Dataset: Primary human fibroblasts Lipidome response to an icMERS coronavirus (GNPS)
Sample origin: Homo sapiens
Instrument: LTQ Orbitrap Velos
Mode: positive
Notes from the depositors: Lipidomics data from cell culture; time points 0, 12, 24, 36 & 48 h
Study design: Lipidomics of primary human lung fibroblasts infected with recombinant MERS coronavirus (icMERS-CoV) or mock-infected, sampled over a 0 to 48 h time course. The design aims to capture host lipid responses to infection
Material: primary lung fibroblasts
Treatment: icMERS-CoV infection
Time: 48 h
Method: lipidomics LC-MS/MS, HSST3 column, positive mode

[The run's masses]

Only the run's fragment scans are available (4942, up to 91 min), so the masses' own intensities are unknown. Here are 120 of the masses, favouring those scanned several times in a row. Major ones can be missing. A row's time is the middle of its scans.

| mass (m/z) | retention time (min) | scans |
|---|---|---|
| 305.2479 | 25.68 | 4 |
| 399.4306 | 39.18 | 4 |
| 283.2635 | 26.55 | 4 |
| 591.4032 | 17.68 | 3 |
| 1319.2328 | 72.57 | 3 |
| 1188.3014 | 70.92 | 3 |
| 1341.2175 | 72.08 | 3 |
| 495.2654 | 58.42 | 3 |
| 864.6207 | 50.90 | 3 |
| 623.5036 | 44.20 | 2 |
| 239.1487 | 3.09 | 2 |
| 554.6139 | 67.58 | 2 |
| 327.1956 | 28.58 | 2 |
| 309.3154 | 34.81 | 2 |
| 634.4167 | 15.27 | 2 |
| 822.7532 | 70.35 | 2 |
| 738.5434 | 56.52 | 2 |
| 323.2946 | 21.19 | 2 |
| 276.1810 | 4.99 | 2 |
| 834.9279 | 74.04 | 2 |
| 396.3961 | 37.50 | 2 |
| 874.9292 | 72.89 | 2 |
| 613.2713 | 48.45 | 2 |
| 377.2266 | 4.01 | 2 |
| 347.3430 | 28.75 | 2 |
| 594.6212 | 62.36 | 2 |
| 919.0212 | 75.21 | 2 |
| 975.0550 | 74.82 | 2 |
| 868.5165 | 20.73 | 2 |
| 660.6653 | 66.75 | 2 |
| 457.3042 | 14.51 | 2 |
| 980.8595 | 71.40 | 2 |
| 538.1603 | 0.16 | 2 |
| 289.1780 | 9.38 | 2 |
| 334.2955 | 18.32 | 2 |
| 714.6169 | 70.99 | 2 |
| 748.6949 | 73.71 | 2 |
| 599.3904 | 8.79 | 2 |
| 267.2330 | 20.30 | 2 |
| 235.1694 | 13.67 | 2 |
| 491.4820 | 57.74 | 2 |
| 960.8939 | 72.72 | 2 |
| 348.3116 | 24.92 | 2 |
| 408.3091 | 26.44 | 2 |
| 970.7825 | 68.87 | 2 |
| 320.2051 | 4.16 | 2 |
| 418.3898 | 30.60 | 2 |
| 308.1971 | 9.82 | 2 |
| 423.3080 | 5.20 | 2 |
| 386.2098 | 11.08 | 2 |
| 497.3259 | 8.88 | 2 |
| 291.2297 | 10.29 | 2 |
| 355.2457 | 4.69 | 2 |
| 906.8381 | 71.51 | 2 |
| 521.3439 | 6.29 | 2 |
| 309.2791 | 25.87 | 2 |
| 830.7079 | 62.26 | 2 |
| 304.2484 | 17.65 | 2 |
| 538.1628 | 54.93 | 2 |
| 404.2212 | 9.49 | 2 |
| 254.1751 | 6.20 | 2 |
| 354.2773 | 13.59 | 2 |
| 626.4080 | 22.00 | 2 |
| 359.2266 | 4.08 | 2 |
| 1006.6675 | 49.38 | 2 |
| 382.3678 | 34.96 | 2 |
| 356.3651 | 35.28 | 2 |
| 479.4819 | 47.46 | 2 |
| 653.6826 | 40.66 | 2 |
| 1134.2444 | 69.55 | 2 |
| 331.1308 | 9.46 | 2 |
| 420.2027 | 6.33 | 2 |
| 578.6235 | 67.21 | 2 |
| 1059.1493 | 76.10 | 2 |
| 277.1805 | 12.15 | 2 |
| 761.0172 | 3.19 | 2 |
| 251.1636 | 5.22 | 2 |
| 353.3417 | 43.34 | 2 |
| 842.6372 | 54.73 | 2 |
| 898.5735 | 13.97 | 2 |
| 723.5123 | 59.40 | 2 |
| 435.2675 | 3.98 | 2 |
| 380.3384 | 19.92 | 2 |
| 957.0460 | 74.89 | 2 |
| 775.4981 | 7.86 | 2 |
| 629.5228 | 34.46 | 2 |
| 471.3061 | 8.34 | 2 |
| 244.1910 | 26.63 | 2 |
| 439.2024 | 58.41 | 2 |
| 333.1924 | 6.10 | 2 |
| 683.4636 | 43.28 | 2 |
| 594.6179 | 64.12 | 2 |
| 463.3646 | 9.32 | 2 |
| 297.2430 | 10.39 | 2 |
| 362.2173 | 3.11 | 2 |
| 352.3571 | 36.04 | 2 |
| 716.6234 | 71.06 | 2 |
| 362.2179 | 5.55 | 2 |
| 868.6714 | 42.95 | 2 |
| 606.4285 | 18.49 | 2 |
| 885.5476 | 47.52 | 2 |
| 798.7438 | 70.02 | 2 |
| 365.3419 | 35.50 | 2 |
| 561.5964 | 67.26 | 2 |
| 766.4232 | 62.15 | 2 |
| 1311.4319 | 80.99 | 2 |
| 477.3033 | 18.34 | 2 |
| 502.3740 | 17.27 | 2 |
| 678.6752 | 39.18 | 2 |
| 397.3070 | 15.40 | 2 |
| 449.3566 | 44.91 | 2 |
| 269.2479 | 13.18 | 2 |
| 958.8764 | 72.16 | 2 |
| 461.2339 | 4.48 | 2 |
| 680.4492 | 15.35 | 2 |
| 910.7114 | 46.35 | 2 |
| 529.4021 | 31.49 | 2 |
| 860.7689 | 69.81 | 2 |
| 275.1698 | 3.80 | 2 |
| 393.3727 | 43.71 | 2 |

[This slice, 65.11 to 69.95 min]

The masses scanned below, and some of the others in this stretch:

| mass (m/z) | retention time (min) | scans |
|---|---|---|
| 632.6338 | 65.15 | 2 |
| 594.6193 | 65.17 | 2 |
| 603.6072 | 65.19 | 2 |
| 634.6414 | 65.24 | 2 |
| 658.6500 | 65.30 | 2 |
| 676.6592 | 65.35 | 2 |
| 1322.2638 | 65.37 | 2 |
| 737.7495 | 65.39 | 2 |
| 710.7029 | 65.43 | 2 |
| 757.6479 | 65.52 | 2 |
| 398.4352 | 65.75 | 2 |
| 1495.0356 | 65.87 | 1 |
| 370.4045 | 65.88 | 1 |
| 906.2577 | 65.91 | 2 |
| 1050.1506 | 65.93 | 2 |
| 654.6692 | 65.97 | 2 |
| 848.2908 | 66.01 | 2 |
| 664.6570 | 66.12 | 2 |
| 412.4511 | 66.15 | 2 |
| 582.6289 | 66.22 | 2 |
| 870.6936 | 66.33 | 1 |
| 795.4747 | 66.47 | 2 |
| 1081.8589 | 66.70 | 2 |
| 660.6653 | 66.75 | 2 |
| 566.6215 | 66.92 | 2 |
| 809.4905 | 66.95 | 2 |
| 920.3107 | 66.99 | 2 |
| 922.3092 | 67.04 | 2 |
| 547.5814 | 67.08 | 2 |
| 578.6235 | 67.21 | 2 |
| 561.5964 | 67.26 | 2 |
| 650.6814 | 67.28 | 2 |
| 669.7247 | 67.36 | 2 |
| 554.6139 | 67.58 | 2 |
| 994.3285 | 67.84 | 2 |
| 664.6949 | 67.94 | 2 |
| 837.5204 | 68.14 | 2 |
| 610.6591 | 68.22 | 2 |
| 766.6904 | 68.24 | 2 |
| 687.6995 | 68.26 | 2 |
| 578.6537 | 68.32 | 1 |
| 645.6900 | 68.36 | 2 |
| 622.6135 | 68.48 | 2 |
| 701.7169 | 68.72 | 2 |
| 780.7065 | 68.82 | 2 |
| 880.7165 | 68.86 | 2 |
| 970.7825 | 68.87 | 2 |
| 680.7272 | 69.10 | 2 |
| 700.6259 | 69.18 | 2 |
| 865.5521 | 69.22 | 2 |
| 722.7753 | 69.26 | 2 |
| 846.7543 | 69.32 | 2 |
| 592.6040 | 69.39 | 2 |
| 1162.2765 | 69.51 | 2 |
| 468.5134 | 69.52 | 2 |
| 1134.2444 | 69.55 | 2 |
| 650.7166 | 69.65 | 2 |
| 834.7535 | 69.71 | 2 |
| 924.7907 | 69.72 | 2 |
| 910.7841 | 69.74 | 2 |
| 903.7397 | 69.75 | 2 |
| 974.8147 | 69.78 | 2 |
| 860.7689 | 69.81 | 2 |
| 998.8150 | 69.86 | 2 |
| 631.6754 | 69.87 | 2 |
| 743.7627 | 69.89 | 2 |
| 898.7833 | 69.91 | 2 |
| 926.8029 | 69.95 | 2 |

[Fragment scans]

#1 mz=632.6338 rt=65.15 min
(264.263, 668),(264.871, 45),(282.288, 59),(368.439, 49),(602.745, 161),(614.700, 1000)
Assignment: Composition C42H82NO2+; not identified further. A better scan would help confirm this. Much of the strong signal is not assigned to this ion.

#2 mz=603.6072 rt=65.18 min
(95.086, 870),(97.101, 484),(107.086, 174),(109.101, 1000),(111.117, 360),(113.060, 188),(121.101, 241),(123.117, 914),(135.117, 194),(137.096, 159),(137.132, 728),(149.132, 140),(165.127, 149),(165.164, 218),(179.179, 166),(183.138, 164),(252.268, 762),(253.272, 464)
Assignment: Fragments with one fitting formula: 165.164 C12H21+, 149.132 C11H17+, 137.132 C10H17+, 135.117 C10H15+, 123.117 C9H15+, 121.101 C9H13+, 111.117 C8H15+, 109.101 C8H13+, 107.086 C8H11+, 97.101 C7H13+, 95.086 C7H11+. Formula candidates: C41H79O2+, score 0.50. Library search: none.

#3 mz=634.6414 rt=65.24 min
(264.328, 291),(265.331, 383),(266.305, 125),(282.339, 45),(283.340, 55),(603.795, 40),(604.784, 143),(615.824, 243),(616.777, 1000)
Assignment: Reads as inorganic or metal-containing ion.

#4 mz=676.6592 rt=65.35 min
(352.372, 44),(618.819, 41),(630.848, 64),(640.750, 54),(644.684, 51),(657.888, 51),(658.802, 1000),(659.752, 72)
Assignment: Composition C44H86NO3+; not identified further. A better scan would help confirm this.

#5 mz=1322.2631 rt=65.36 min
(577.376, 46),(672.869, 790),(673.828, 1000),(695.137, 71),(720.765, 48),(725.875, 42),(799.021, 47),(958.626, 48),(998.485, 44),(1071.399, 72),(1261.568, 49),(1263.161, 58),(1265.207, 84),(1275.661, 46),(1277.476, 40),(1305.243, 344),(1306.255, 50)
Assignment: Tentative composition C84H166N2NaO6+. This ion alone may not settle the call. Much of the strong signal is not assigned to this ion.

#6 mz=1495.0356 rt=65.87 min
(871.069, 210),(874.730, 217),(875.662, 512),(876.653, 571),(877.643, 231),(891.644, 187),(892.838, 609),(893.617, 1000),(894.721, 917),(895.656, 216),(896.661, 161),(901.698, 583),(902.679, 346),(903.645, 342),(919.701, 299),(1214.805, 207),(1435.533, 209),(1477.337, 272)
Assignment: Tentative composition C83H150NO17P2+. Much of the strong signal is not assigned to this ion.

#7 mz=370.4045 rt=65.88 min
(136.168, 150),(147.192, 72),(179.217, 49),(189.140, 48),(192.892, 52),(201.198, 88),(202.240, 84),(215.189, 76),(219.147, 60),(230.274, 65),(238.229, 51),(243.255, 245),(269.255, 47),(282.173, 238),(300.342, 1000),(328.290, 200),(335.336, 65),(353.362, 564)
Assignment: Tentative composition C24H52NO+. Much of the strong signal is not assigned to this ion.

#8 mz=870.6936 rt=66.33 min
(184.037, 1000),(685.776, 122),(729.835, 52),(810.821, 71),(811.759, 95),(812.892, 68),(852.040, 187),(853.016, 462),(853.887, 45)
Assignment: A weak lead: PC 42:2, C50H96NO8P, [M+H]+.
Peak formulas, by exact mass: m/z 184.037 C4H11NO5P+

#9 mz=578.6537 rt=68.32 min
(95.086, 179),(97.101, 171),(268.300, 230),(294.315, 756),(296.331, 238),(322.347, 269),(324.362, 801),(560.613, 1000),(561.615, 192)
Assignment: Fragments with one fitting formula: 97.101 C7H13+, 95.086 C7H11+. No formula scored well. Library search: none.

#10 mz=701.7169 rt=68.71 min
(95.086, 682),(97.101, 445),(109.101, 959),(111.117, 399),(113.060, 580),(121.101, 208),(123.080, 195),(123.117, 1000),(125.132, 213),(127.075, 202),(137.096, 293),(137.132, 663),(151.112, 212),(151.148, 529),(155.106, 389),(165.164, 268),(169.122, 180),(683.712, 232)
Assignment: Formula candidates: C48H93O2+, score 0.68. If C48H93O2+: fragments: 169.122 C10H17O2+, 165.164 C12H21+, 155.106 C9H15O2+, 151.148 C11H19+, 151.112 C10H15O+, 137.132 C10H17+, 137.096 C9H13O+, 127.075 C7H11O2+, 125.132 C9H17+, 123.117 C9H15+, 123.080 C8H11O+, 121.101 C9H13+, 113.060 C6H9O2+, 111.117 C8H15+, 109.101 C8H13+, 97.101 C7H13+, 95.086 C7H11+. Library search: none.

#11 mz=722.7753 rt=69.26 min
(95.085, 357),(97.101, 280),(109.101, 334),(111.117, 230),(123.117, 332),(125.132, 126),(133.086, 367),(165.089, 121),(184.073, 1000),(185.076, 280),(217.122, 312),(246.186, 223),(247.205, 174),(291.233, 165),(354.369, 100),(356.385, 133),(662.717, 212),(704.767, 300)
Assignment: Precursor loses H2O to 704.767. Fragments with one fitting formula: 125.132 C9H17+, 123.117 C9H15+, 111.117 C8H15+, 109.101 C8H13+, 97.101 C7H13+, 95.085 C7H11+. No formula scored well. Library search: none.

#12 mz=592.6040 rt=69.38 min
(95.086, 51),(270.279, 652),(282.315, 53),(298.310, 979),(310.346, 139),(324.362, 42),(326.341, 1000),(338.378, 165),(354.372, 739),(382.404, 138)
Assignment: Tentative composition C39H78NO2+.
Peak formulas, by exact mass: m/z 95.086 C7H11+; m/z 270.279 C17H36NO+; m/z 282.315 C19H40N+; m/z 298.310 C19H40NO+; m/z 310.346 C21H44N+; m/z 324.362 C22H46N+; m/z 326.341 C21H44NO+; m/z 338.378 C23H48N+; m/z 354.372 C23H48NO+; m/z 382.404 C25H52NO+

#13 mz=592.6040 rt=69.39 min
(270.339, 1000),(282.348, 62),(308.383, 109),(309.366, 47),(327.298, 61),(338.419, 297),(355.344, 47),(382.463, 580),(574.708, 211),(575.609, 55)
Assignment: Tentative composition C39H78NO2+. A better scan would help confirm this.

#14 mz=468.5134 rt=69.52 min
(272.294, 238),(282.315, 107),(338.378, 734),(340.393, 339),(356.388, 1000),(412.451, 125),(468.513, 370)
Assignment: Likely formula C31H66NO ([M]+, ion C31H66NO+). Likely class: Organonitrogen compounds.
Peak formulas, by exact mass: m/z 272.294 C17H38NO+; m/z 282.315 C19H40N+; m/z 338.378 C23H48N+; m/z 340.393 C23H50N+; m/z 356.388 C23H50NO+; m/z 412.451 C27H58NO+; m/z 468.513 C31H66NO+ (precursor)

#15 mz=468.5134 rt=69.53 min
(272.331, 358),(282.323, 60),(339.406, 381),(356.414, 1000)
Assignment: Composition C31H66NO+; not identified further. A better scan would help confirm this. Much of the strong signal is not assigned to this ion.

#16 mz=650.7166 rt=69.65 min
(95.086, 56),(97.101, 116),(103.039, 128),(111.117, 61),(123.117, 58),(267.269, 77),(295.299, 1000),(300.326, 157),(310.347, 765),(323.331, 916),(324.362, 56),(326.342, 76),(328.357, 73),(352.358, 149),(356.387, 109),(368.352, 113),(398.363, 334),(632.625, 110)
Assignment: Fragments with one fitting formula: 123.117 C9H15+, 111.117 C8H15+, 103.039 C4H7O3+, 97.101 C7H13+, 95.086 C7H11+. Formula candidates: C44H92NO+, score 0.27. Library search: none.

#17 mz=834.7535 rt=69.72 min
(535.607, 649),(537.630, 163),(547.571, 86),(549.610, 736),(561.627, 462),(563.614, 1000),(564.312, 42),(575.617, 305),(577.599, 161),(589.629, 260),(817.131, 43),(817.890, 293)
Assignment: Tentative composition C52H100NO6+. A better scan would help confirm this.

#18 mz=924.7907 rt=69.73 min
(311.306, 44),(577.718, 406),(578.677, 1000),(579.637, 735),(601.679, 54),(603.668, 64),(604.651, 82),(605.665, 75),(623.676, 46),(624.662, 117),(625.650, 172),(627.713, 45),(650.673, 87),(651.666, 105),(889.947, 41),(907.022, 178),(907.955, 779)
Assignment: Tentative composition C59H104NO6+. The selected precursor is its M+2 isotope peak.

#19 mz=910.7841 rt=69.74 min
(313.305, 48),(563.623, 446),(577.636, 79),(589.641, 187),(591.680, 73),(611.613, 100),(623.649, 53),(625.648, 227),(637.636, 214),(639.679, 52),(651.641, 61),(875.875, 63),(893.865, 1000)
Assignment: Tentative composition C58H104NO6+.

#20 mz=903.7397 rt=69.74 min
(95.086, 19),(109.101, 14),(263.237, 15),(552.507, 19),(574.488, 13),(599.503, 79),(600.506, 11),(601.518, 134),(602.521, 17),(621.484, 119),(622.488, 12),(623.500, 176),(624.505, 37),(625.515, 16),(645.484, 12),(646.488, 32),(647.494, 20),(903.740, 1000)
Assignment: Likely formula C57H100O6 ([M+Na]+, ion C57H100NaO6+). Likely class: Glycerolipids.
Peak formulas, by exact mass: m/z 95.086 C7H11+; m/z 109.101 C8H13+; m/z 263.237 C18H31O+; m/z 645.484 C41H66NaO4+; m/z 903.740 C57H100NaO6+ (precursor)

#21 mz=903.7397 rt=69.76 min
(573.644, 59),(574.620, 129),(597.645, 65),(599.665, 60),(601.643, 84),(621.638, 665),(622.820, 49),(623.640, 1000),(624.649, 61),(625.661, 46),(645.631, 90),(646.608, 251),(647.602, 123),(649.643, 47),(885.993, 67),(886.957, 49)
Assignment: Composition C57H100NaO6+; not identified further. A better scan would help confirm this.

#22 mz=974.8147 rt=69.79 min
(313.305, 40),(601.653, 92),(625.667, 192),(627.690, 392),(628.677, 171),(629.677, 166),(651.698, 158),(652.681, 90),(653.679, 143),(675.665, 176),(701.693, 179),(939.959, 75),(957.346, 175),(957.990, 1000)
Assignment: Tentative composition C63H108NO6+. A better scan would help confirm this.

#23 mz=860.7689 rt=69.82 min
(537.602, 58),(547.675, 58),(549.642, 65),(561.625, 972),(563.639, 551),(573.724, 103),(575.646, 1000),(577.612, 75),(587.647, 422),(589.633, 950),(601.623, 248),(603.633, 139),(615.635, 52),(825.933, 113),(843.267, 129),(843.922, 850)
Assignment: Composition C54H102NO6+; not identified further. A better scan would help confirm this.

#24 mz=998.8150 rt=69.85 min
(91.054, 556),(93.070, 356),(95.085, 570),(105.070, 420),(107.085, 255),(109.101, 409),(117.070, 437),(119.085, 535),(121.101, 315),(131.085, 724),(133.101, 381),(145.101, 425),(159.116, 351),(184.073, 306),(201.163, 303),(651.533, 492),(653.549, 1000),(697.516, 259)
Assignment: triacylglycerol; TG 62:11; C65H104O6; [M+NH4]+. Sum composition; the individual chains are not resolved.
Peak formulas, by exact mass: m/z 91.054 C7H7+; m/z 93.070 C7H9+; m/z 95.085 C7H11+; m/z 105.070 C8H9+; m/z 107.085 C8H11+; m/z 109.101 C8H13+; m/z 117.070 C9H9+; m/z 119.085 C9H11+; m/z 121.101 C9H13+; m/z 131.085 C10H11+; m/z 133.101 C10H13+; m/z 145.101 C11H13+; m/z 159.116 C12H15+; m/z 201.163 C15H21+; m/z 651.533 C43H71O4+; m/z 653.549 C43H73O4+; m/z 697.516 C47H69O4+

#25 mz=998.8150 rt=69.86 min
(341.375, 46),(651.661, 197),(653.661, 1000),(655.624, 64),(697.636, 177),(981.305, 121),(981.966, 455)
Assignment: Tentative composition C65H108NO6+.
Peak formulas, by exact mass: m/z 651.661 C43H87O3+; m/z 653.661 C46H85O+; m/z 655.624 C41H83O5+; m/z 697.636 C43H85O6+

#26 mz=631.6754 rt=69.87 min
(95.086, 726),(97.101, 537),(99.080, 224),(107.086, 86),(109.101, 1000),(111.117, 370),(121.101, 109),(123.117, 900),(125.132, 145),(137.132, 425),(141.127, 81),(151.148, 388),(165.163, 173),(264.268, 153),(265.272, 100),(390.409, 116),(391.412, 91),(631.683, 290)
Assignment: Tentative composition C44H87O+.
Peak formulas, by exact mass: m/z 95.086 C7H11+; m/z 97.101 C7H13+; m/z 99.080 C6H11O+; m/z 107.086 C8H11+; m/z 109.101 C8H13+; m/z 111.117 C8H15+; m/z 121.101 C9H13+; m/z 123.117 C9H15+; m/z 125.132 C9H17+; m/z 137.132 C10H17+; m/z 141.127 C9H17O+; m/z 151.148 C11H19+; m/z 165.163 C12H21+

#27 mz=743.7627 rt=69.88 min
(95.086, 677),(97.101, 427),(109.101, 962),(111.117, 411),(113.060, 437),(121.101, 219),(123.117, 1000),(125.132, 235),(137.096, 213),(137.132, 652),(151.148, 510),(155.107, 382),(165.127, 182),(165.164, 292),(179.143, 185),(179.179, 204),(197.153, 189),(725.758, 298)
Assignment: Formula candidates: C51H99O2+, score 0.80. The first would be C51H98O2 as [M+H]+. If C51H99O2+: assigned ions: 725.758 C51H97O+, 197.153 C12H21O2+, 179.179 C13H23+, 179.143 C12H19O+, 165.164 C12H21+, 165.127 C11H17O+, 155.107 C9H15O2+, 151.148 C11H19+, 137.132 C10H17+, 137.096 C9H13O+, 125.132 C9H17+, 123.117 C9H15+, 121.101 C9H13+, 113.060 C6H9O2+, 111.117 C8H15+, 109.101 C8H13+, 97.101 C7H13+, 95.086 C7H11+. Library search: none.

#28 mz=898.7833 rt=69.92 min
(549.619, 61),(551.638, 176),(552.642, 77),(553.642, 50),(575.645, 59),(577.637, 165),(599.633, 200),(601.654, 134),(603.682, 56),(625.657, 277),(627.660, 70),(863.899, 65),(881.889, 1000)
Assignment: Tentative composition C57H104NO6+. Much of the strong signal is not assigned to this ion.

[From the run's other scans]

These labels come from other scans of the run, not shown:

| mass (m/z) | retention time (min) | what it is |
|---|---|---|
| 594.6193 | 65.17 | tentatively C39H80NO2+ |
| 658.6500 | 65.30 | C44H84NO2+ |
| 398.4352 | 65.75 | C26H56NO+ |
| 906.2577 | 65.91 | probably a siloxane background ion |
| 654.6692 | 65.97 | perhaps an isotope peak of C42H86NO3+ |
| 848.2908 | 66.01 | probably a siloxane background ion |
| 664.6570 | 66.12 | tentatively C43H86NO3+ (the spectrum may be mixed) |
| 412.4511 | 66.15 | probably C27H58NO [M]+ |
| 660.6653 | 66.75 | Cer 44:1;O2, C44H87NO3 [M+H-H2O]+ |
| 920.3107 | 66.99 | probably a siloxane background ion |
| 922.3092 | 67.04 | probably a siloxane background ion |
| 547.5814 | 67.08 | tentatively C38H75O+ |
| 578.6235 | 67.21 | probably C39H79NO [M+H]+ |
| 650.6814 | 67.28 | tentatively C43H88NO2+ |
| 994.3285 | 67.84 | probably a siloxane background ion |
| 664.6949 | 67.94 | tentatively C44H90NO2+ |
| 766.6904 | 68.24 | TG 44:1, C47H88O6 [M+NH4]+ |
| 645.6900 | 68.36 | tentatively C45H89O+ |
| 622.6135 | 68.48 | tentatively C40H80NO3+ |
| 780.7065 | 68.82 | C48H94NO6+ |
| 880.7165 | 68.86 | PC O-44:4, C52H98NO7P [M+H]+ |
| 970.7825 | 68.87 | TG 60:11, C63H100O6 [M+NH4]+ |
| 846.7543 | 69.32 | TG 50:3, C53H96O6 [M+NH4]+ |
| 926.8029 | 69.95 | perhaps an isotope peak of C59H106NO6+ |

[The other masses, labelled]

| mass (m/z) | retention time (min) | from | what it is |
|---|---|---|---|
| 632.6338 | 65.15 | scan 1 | probably C42H82NO2+ (the spectrum may be mixed) |
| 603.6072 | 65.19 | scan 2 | unknown |
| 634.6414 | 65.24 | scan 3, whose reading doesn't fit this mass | unknown |
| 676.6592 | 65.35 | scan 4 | probably C44H86NO3+ |
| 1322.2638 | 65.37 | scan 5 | tentatively C84H166N2NaO6+ (the spectrum may be mixed) |
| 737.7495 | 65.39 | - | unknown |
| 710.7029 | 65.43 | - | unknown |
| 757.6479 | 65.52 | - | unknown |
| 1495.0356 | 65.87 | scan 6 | tentatively C83H150NO17P2+ (the spectrum may be mixed) |
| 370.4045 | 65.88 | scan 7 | tentatively C24H52NO+ (the spectrum may be mixed) |
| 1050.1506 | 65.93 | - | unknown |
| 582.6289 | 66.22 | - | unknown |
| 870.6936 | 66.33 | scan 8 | tentatively PC 42:2, C50H96NO8P [M+H]+ |
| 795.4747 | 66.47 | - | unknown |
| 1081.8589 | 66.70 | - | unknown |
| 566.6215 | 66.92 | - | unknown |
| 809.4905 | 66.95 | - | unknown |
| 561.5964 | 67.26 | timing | probably [M+H-NH3]+ of the molecule that gives 578.6235 (C39H79NO) |
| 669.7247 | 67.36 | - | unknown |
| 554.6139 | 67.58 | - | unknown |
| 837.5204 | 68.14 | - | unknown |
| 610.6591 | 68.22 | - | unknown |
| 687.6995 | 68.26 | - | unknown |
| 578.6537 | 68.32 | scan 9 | unknown |
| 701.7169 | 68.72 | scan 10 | unknown |
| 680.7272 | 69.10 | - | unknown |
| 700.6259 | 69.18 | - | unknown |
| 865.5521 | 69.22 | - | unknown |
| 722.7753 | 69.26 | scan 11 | unknown |
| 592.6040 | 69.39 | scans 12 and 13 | tentatively C39H78NO2+ |
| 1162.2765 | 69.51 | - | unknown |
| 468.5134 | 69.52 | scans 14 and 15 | probably C31H66NO [M]+ |
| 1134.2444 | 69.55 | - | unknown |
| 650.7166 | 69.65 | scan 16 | unknown |
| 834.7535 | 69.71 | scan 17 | tentatively C52H100NO6+ |
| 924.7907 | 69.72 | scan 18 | perhaps an isotope peak of C59H104NO6+ |
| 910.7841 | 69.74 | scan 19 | tentatively C58H104NO6+ |
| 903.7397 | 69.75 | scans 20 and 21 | probably C57H100O6 [M+Na]+ |
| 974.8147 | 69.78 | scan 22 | tentatively C63H108NO6+ |
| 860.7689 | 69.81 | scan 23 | probably C54H102NO6+ |
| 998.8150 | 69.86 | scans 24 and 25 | TG 62:11, C65H104O6 [M+NH4]+ |
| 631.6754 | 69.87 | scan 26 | tentatively C44H87O+ |
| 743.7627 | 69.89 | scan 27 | unknown |
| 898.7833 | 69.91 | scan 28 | tentatively C57H104NO6+ (the spectrum may be mixed) |

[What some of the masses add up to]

- At 67.21 min, 2 masses probably come from one molecule, C39H79NO: 578.6235 [M+H]+ and 561.5964 [M+H-NH3]+.